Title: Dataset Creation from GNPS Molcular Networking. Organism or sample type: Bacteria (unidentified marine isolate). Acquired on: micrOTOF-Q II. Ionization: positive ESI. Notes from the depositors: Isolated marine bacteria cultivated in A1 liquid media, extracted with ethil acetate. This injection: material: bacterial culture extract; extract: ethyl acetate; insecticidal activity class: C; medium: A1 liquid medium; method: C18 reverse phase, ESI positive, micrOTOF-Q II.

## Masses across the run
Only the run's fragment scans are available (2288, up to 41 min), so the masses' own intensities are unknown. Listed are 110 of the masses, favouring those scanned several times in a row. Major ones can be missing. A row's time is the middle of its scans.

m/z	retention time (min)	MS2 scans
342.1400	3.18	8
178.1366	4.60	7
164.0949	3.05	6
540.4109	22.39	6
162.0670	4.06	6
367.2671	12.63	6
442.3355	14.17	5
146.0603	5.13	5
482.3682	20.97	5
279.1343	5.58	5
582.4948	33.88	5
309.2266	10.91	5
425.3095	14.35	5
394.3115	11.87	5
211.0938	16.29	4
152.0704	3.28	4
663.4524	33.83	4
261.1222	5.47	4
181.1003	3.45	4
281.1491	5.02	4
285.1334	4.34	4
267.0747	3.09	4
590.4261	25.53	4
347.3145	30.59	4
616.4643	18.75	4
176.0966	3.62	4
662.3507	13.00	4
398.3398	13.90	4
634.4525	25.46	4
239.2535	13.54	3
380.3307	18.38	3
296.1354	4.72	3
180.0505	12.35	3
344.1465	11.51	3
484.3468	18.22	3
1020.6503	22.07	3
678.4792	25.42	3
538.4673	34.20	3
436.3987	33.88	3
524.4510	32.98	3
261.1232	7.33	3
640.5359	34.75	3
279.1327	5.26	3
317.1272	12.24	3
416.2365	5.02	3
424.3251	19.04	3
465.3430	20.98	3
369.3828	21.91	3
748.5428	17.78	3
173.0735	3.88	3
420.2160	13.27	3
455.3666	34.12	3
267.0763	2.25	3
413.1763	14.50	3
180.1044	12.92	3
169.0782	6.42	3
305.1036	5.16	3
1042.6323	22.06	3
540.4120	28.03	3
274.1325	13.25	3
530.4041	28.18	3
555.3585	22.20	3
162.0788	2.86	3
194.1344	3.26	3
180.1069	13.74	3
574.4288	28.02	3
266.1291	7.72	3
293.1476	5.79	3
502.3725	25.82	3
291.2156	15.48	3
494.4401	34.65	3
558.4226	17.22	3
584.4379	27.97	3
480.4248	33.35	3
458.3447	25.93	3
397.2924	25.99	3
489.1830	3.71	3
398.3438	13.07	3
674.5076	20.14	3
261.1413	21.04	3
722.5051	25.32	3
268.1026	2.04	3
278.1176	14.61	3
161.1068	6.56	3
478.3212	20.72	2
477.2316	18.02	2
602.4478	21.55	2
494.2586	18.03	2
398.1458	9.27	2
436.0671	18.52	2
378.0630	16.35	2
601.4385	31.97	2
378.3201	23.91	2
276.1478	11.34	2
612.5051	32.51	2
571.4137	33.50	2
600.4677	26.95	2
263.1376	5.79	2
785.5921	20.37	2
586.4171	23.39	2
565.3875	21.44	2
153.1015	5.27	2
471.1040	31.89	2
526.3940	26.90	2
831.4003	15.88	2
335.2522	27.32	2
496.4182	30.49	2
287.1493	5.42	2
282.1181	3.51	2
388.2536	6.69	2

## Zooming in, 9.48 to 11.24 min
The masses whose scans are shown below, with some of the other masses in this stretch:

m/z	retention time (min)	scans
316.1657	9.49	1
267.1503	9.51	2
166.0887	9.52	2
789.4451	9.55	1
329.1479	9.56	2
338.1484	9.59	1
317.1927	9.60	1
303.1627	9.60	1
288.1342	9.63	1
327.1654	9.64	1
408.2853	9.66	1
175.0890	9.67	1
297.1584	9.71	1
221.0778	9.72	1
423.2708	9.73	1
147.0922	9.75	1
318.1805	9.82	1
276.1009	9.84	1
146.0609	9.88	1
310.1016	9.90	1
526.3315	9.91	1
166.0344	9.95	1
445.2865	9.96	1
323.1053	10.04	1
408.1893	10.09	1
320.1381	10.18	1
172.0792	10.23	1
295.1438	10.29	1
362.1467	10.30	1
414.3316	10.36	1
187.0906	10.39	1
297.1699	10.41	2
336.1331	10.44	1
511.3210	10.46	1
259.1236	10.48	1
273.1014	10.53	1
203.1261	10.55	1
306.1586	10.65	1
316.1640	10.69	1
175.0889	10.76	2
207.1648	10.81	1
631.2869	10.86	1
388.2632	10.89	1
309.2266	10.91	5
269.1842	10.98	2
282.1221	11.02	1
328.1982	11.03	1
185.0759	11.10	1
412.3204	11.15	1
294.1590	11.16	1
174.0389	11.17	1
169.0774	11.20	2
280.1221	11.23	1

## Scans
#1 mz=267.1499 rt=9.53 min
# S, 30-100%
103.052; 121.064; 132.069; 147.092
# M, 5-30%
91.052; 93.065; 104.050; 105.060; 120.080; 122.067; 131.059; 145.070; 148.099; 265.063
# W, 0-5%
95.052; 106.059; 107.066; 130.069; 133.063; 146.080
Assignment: Level 4: C17H19N2O+.
Peak formulas, by exact mass: 147.092: C9H11N2+; 131.059: C8H7N2+; 121.064: C8H9O+; 120.080: C8H10N+; 104.050: C7H6N+; 103.052: C8H7+

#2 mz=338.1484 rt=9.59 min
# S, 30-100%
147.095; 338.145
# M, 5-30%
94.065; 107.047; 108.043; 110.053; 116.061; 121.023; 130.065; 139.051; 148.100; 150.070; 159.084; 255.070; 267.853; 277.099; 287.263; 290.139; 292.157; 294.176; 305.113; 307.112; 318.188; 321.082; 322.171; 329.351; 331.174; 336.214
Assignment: Tentative composition C17H21N3NaO3+. Another ion of the same compound would help confirm this.

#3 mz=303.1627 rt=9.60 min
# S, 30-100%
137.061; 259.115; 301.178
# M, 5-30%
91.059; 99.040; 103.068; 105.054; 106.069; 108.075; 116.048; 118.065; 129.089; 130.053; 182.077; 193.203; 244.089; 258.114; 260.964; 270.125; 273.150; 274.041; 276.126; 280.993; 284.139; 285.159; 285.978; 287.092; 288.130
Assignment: Neutral losses: CH2O to 273.150, C3H9N to 244.089. Small ions: 118.065 C8H8N+.

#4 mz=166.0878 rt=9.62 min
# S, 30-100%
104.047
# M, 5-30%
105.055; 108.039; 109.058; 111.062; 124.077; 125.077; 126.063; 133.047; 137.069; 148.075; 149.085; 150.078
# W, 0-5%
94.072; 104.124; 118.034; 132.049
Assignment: Likely formula C9H11NO2 ([M+H]+, ion C9H12NO2+). Confidence 0.82.
Candidates for C9H11NO2 [M+H]+, with the chance of each: 2-(Dimethylamino)benzoic acid, CN(C)c1ccccc1C(=O)O 24%; something else 76%
Peak formulas, by exact mass: 148.075: C9H10NO+ (H2O lost); 124.077: C7H10NO+ (C2H2O lost); 104.047: C7H6N+ (C2H6O2 lost)

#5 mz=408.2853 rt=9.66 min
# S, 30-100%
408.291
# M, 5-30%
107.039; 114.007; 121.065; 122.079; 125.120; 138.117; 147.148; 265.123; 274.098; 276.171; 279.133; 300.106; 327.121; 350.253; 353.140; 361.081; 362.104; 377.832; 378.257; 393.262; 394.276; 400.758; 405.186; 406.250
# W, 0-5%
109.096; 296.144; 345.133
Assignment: Small ions: 147.148 C7H19N2O+, 122.079 C4H12NO3+.

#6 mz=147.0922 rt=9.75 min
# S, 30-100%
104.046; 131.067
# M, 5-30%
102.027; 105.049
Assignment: Tentative composition C9H11N2+. Some main peaks are unassigned, so the spectrum may be mixed.

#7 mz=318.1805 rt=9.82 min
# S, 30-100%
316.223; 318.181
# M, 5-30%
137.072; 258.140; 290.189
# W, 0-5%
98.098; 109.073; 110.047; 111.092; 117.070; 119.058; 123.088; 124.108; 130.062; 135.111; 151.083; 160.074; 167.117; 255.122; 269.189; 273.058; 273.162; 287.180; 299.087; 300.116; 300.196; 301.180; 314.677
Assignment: Small ions: 111.092 C6H11N2+, 98.098 C6H12N+.

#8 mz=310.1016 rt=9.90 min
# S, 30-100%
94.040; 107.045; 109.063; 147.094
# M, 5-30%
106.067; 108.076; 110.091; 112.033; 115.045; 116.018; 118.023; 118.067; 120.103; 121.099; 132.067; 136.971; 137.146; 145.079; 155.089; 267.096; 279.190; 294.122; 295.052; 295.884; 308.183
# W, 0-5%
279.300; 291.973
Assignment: Neutral losses: HNCO to 267.096. Small ions: 120.103 C5H14NO2+.

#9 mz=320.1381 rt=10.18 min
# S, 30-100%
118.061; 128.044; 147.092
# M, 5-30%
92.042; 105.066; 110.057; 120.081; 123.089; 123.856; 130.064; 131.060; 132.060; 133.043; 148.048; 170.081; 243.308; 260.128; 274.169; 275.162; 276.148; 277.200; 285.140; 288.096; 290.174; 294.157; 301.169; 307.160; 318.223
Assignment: Neutral losses: CO2 to 276.148. Small ions: 120.081 C8H10N+.

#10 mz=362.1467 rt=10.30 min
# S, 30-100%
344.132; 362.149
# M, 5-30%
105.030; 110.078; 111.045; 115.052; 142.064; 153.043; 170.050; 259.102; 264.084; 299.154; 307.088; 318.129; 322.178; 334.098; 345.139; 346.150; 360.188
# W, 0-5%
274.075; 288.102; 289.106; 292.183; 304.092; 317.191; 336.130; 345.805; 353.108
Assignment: Neutral losses: H2O to 344.132. Small ions: 111.045 C6H7O2+.

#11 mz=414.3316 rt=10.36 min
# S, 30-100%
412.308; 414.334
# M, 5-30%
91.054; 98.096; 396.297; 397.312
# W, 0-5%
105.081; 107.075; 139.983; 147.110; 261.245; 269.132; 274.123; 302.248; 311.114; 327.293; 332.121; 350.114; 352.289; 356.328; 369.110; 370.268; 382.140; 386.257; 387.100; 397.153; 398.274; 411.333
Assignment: Tentative composition C27H44NO2+. This scan alone may not settle the call.

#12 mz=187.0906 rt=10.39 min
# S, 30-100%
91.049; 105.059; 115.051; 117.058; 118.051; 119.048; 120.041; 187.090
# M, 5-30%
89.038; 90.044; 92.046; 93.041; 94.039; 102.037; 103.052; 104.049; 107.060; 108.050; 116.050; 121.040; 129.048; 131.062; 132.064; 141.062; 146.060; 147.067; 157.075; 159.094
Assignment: Neutral losses: CO to 159.094.

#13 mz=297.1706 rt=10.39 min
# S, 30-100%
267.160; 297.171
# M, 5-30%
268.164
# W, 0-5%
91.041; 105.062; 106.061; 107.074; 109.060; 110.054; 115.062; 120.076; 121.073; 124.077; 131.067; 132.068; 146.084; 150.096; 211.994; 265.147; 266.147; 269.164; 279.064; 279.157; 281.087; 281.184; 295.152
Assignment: Candidate ion formulas, none certain: C17H21N4O+, score 0.56. Top candidate: [M+H]+ of C17H20N4O. Assuming C17H21N4O+: peaks explained: 279.157 C17H19N4+, 267.160 C16H19N4+. Neutral losses: CH2O to 267.160.

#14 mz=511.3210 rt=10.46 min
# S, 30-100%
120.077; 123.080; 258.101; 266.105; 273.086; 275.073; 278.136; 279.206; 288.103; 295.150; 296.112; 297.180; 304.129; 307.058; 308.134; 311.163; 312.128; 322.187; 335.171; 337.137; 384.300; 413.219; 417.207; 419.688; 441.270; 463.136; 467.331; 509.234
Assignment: Candidate ion formulas, none certain: C27H47N2O5S+, score 0.10. Neutral losses: CO2 to 467.331.

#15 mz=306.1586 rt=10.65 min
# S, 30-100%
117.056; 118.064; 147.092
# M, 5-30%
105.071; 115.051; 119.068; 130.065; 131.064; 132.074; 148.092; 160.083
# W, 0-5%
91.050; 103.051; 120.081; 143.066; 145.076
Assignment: Tentative composition C19H20N3O+. Confidence 0.59.
Peak formulas, by exact mass: 147.092: C9H11N2+; 130.065: C9H8N+; 120.081: C8H10N+; 118.064: C8H8N+; 105.071: C8H9+

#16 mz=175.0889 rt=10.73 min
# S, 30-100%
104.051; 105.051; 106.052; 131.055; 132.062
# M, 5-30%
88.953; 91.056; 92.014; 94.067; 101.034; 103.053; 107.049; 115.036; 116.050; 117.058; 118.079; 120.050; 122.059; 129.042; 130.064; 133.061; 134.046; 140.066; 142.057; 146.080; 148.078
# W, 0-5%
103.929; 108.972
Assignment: Neutral losses: HCN to 148.078.

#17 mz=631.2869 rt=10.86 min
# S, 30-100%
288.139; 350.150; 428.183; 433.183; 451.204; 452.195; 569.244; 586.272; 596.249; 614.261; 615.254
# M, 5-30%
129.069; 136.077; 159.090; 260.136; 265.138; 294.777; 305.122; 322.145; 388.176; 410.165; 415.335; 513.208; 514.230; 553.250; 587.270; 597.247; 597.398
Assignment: Tentative composition C33H39N6O7+. Confidence 0.83.
Peak formulas, by exact mass: 615.254: C32H35N6O7+ (CH4 lost); 614.261: C33H36N5O7+ (NH3 lost); 597.247: C32H33N6O6+; 596.249: C33H34N5O6+ (H2O + NH3 lost); 569.244: C31H33N6O5+ (C2H6O2 lost); 553.250: C31H33N6O4+ (C2H6O3 lost); 288.139: C20H18NO+; 159.090: C10H11N2+; 136.077: C8H10NO+; 129.069: C10H9+

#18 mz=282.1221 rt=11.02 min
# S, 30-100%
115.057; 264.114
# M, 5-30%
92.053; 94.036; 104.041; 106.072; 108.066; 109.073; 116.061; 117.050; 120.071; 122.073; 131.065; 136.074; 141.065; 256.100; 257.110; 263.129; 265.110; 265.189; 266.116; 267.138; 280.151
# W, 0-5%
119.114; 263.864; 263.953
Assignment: Tentative composition C16H16N3O2+. This scan alone may not settle the call.

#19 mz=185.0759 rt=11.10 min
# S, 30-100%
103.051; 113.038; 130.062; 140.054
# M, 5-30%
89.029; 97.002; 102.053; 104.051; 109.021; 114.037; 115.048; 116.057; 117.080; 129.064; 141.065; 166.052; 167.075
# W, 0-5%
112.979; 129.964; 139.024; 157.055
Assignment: Neutral losses: CH3NO to 140.054.

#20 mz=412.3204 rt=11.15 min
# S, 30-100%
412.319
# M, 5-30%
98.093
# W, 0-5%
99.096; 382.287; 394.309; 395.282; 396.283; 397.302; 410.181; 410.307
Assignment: Composition C27H42NO2+; not identified further.

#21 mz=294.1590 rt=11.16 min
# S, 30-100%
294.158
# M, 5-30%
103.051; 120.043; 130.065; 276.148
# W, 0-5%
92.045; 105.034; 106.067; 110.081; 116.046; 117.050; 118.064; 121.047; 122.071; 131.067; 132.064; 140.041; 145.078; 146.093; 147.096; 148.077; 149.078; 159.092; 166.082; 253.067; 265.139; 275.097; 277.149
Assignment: Neutral losses: H2O to 276.148. Small ions: 132.064 C5H10NO3+.

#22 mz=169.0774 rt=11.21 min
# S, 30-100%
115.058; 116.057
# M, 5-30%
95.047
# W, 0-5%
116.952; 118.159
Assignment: Tentative composition C11H9N2+. Some main peaks are unassigned, so the spectrum may be mixed.

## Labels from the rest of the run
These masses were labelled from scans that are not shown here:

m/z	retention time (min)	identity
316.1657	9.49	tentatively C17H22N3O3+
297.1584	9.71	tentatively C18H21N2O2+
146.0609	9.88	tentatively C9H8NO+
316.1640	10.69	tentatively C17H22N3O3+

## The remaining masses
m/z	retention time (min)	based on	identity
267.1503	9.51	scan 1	C17H19N2O+
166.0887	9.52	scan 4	probably C9H11NO2 [M+H]+
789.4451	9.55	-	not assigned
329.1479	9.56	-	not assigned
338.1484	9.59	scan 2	tentatively C17H21N3NaO3+
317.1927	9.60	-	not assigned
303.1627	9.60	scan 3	not assigned
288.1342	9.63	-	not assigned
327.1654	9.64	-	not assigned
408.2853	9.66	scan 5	not assigned
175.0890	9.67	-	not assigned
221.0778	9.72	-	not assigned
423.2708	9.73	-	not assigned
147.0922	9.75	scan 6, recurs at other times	tentatively C9H11N2+ (the spectrum may be mixed) (perhaps background, or a peak's tail)
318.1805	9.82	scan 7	not assigned
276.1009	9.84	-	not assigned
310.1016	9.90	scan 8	not assigned
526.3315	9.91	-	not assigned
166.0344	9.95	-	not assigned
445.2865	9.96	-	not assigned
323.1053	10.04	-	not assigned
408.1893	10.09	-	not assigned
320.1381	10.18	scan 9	not assigned
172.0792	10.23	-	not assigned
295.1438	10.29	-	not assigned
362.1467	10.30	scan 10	not assigned
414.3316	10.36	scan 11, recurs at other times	tentatively C27H44NO2+ (perhaps background, or a peak's tail)
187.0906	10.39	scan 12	not assigned
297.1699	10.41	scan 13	not assigned
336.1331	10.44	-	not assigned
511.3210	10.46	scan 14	not assigned
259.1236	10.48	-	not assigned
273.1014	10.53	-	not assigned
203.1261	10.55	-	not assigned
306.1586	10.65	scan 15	tentatively C19H20N3O+
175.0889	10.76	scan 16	not assigned
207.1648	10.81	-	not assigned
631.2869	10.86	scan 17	tentatively C33H39N6O7+
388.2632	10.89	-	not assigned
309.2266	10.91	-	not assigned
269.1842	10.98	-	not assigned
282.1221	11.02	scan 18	tentatively C16H16N3O2+
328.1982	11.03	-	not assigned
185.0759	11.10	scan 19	not assigned
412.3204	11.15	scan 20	probably C27H42NO2+
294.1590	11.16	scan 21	not assigned
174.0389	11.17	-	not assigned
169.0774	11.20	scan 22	tentatively C11H9N2+ (the spectrum may be mixed)
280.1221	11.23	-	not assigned